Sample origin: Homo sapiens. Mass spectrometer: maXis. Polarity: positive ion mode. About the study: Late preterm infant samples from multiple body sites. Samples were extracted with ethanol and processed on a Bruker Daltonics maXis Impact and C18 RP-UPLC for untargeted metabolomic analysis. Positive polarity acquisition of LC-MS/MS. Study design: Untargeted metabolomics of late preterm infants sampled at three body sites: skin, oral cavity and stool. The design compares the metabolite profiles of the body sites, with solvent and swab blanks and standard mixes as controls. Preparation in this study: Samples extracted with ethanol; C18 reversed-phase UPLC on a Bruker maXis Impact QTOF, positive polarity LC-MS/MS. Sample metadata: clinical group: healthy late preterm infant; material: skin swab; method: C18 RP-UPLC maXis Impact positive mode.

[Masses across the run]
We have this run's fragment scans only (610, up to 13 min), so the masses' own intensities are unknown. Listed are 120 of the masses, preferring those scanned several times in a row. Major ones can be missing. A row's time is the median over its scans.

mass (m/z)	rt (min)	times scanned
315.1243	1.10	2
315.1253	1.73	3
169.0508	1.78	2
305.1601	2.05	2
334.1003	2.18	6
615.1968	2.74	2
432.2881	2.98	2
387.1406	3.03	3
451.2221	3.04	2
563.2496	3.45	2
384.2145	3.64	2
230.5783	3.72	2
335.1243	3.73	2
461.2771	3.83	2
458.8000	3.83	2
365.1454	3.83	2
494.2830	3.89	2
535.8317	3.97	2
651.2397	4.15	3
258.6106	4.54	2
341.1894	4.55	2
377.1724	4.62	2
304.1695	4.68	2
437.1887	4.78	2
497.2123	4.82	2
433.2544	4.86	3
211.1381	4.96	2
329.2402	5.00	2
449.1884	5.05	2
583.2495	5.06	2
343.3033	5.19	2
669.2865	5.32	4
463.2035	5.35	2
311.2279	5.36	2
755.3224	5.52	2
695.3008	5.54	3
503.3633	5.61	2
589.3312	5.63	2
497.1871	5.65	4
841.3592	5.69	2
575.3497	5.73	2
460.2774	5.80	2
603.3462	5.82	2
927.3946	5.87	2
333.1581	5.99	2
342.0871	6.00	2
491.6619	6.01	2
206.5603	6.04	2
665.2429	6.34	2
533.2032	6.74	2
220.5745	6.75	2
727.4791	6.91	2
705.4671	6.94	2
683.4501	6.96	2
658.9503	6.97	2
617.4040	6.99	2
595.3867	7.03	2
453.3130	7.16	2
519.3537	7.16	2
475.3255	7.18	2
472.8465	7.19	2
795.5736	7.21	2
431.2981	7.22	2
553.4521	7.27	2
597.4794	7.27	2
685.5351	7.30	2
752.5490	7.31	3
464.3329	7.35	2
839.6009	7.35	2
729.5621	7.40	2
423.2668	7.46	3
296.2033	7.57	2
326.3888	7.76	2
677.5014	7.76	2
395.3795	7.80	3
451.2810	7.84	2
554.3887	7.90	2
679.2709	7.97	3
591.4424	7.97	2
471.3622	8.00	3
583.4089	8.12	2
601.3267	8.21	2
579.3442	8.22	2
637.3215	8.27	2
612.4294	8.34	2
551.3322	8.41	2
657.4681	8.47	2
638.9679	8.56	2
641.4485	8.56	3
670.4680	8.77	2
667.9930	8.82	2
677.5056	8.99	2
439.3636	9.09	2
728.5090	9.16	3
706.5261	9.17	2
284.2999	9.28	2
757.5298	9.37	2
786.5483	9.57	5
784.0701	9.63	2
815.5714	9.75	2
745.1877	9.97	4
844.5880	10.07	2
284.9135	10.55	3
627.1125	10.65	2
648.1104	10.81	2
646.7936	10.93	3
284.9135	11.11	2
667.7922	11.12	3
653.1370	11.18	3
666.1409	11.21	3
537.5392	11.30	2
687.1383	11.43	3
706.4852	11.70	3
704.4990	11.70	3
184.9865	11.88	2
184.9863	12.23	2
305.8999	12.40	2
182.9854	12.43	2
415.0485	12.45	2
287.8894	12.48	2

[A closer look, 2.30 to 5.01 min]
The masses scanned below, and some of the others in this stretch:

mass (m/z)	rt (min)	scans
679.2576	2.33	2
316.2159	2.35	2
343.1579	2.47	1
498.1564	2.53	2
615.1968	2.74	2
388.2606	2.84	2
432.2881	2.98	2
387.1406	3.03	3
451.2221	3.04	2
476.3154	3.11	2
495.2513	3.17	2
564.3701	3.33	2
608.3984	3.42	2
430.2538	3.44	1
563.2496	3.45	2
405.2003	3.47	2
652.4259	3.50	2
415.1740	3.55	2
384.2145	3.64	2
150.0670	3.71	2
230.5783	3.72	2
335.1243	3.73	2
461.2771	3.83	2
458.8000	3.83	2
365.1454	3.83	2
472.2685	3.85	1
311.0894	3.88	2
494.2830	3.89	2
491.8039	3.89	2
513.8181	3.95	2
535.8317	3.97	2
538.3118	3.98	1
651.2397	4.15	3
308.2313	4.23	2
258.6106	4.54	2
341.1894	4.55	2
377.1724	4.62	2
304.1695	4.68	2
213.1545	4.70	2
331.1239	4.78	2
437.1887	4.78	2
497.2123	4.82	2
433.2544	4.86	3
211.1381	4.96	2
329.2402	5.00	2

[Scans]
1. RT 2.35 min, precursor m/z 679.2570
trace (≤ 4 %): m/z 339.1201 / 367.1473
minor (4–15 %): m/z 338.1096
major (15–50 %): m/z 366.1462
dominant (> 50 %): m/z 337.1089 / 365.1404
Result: Formula candidates: C33H43O15+, score 0.29.

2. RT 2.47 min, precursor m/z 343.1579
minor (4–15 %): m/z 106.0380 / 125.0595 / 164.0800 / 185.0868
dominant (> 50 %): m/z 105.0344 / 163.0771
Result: Tentatively Di(propylene glycol) dibenzoate, CC(COCC(C)OC(=O)c1ccccc1)OC(=O)c1ccccc1 (C20H22O5, [M+H]+). Likely class: Benzene and substituted derivatives.
Possible structures for C20H22O5 [M+H]+ (probability):
0.61 Di(propylene glycol) dibenzoate, CC(COCC(C)OC(=O)c1ccccc1)OC(=O)c1ccccc1
0.11 2-(2-benzoyloxypropoxy)propyl benzoate, CC(COC(=O)c1ccccc1)OCC(C)OC(=O)c1ccccc1
0.10 3-(3-benzoyloxypropoxy)propyl benzoate, O=C(OCCCOCCCOC(=O)c1ccccc1)c1ccccc1
0.09 2-(1-benzoyloxypropan-2-yloxy)propyl benzoate, CC(COC(=O)c1ccccc1)OC(C)COC(=O)c1ccccc1
0.09 none of these
Peak assignments:
m/z 105.0344 C7H5O+
m/z 125.0595 C7H9O2+
m/z 163.0771 C10H11O2+

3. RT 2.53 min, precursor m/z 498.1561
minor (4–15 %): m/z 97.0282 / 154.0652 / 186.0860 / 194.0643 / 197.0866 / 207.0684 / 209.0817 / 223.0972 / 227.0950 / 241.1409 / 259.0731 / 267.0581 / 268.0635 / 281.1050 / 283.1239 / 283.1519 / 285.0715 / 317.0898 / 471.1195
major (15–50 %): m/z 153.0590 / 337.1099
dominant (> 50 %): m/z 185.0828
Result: Best ion formula, uncertain: C19H29N3NaO9S+. This ion alone may not settle the call.
Peak assignments:
m/z 97.0282 C5H5O2+
m/z 153.0590 C5H13O3S+
m/z 185.0828 C9H13O4+
m/z 207.0684 C8H15O4S+
m/z 209.0817 C11H13O4+
m/z 223.0972 C12H15O4+
m/z 227.0950 C8H19O5S+

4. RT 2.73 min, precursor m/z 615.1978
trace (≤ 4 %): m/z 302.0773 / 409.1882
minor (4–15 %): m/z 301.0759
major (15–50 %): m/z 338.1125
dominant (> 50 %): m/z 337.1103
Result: Formula candidates: C27H35O16+, score 0.09.

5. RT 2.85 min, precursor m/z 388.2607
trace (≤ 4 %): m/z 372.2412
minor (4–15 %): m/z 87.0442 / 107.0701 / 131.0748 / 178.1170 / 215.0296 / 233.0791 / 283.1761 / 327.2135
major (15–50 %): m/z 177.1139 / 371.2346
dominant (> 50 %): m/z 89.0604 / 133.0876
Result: Precursor loses NH3 to 371.2346. Low-mass fragments fit 107.0701 C4H11O3+, 89.0604 C4H9O2+, 87.0442 C4H7O2+. Possible markers: 89.0604 (polyethylene glycol unit). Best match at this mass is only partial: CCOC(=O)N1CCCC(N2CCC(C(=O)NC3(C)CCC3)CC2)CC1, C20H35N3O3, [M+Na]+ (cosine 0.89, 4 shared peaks).

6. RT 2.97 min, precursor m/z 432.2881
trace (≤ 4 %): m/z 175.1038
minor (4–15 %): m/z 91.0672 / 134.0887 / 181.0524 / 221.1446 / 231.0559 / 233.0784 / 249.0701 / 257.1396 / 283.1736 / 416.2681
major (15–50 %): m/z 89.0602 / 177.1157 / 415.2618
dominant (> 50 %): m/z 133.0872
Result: Best ion formula, uncertain: C24H38N3O4+. A better scan would help confirm this.
Peak assignments:
m/z 415.2618 C24H35N2O4+

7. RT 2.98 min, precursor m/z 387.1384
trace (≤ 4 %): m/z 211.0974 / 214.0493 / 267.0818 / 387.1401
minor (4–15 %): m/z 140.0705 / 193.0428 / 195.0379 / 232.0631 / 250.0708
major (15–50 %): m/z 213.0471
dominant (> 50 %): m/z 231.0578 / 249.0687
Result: Likely metal adduct ion.

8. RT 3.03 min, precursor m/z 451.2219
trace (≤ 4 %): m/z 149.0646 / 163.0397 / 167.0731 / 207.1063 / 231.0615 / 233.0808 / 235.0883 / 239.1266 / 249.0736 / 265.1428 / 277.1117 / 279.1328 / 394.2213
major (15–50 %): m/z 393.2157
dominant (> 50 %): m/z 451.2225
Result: Best ion formula, uncertain: C24H32N2NaO5+.
Possible structures for C24H32N2O5 [M+Na]+ (probability):
0.10 Bedoradrine, CN(C)C(=O)COc1ccc2c(c1)CC(NCC(O)c1ccc(O)c(CCO)c1)CC2
0.90 none of these
Peak assignments:
m/z 163.0397 C9H7O3+
m/z 231.0615 C11H12NaO4+
m/z 235.0883 C15H11N2O+
m/z 451.2225 C24H32N2NaO5+ precursor

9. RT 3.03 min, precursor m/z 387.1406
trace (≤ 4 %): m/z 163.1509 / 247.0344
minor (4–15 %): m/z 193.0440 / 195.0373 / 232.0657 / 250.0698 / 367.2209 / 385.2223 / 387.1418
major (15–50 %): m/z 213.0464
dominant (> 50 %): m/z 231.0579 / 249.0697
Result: Likely metal adduct ion.

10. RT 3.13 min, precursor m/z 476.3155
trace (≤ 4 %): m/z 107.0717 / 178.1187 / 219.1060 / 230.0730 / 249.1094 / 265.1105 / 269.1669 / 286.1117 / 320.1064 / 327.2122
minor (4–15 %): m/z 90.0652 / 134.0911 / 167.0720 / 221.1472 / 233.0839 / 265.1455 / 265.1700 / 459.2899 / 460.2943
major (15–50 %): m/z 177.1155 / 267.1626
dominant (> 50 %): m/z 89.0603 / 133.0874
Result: Precursor loses NH3 to 459.2899. Low-mass fragments fit 89.0603 C4H9O2+. Possible markers: 89.0603 (polyethylene glycol unit). Formula candidates: C23H46N3O5S+, score 0.28.

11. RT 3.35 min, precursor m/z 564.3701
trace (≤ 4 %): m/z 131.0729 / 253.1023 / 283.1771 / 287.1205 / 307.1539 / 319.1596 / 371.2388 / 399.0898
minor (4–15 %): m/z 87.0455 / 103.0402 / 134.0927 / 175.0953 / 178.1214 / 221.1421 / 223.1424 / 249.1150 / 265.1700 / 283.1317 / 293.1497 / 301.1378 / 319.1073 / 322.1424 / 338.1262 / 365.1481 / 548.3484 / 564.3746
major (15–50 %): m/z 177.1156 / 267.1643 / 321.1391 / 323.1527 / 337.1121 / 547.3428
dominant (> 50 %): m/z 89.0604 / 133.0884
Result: Precursor loses NH3 to 547.3428. Low-mass fragments fit 89.0604 C4H9O2+, 87.0455 C4H7O2+. Possible markers: 89.0604 (polyethylene glycol unit).

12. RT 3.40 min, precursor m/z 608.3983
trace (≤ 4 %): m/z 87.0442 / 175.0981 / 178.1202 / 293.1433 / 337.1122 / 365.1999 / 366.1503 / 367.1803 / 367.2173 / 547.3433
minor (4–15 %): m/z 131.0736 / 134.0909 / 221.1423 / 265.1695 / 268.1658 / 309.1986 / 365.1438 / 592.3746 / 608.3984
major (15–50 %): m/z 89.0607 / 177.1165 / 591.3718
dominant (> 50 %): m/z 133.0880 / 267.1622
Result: Precursor loses NH3 to 591.3718. Low-mass fragments fit 89.0607 C4H9O2+. Possible markers: 89.0607 (polyethylene glycol unit).

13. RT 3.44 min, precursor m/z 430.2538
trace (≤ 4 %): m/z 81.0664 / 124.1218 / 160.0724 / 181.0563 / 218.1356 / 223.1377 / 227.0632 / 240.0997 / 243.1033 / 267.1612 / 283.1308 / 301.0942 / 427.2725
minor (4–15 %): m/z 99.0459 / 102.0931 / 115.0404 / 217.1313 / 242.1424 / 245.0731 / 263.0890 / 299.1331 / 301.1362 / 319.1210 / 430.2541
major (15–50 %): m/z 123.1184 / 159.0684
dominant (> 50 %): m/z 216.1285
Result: Low-mass fragments fit 123.1184 C9H15+, 102.0931 C5H12NO+, 99.0459 C5H7O2+.

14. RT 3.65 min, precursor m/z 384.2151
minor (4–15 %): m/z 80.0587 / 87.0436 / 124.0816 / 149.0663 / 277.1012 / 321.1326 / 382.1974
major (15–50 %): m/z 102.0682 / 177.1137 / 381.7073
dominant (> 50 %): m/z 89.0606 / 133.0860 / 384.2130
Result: Low-mass fragments fit 89.0606 C4H9O2+, 87.0436 C4H7O2+. Possible markers: 89.0606 (polyethylene glycol unit).

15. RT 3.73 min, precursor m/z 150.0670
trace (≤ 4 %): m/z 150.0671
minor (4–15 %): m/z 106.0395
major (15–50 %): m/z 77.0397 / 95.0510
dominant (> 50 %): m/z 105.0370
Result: Ion C7H8N3O+, likely [M+H]+ of C7H7N3O; structure open. Much of the strong signal is not assigned to this ion.

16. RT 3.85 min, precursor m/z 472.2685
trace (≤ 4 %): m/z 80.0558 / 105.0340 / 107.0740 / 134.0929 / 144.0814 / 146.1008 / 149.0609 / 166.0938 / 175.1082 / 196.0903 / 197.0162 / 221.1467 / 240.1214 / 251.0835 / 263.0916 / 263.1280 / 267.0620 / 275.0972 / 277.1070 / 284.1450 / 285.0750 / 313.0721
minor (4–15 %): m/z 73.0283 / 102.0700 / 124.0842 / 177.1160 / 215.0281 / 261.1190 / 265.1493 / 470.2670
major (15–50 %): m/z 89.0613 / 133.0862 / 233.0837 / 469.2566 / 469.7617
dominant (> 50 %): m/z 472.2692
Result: Low-mass fragments fit 89.0613 C4H9O2+, 73.0283 C3H5O2+. Possible markers: 89.0613 (polyethylene glycol unit).

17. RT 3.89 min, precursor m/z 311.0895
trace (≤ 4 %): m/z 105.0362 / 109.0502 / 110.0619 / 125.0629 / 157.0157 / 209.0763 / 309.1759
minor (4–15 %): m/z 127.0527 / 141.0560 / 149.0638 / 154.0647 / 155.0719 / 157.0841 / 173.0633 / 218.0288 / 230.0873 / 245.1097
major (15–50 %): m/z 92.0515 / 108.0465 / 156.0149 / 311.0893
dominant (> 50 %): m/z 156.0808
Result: Formula candidates: C14H19N2O2S2+, score 0.24.

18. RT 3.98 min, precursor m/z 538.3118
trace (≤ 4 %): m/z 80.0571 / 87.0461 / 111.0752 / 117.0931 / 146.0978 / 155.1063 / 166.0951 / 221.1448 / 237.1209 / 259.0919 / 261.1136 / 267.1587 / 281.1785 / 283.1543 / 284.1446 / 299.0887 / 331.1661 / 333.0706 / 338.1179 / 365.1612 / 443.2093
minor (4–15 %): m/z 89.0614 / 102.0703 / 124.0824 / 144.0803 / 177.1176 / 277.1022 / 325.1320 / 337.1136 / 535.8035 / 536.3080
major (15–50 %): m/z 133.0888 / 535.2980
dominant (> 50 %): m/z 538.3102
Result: Low-mass fragments fit 117.0931 C6H13O2+, 89.0614 C4H9O2+, 87.0461 C4H7O2+. Possible markers: 89.0614 (polyethylene glycol unit).

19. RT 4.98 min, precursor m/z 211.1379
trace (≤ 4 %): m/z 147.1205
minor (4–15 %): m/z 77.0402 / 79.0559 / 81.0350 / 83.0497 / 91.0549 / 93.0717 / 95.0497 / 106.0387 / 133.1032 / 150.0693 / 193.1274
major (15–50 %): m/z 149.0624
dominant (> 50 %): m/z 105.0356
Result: Unknown.

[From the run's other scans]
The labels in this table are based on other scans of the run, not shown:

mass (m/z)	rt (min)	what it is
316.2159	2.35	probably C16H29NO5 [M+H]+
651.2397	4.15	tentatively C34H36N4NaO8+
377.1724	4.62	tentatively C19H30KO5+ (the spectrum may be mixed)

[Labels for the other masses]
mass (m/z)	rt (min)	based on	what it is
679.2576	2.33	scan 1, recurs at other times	no label (perhaps background, or a peak's tail)
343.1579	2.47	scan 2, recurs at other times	tentatively Di(propylene glycol) dibenzoate, C20H22O5 [M+H]+, usually a lab contaminant (perhaps background, or a peak's tail)
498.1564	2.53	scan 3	tentatively C19H29N3NaO9S+
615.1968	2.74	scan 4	no label
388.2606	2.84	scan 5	no label
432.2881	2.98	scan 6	tentatively C24H38N3O4+
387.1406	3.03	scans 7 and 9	probably a metal adduct ion
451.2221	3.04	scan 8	tentatively C24H32N2NaO5+
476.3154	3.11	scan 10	no label
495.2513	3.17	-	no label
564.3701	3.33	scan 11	no label
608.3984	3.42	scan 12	no label
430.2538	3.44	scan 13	no label
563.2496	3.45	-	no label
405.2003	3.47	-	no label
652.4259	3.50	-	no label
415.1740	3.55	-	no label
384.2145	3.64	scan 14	no label
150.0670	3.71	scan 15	probably C7H7N3O [M+H]+ (the spectrum may be mixed)
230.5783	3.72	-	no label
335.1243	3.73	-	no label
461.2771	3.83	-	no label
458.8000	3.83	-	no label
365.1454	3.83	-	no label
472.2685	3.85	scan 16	no label
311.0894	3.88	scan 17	no label
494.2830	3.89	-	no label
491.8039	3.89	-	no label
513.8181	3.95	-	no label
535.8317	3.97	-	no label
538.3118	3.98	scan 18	no label
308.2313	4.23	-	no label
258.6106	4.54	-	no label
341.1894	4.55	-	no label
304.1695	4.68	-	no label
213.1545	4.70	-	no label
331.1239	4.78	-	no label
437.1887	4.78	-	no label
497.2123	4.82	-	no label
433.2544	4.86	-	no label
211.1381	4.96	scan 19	no label
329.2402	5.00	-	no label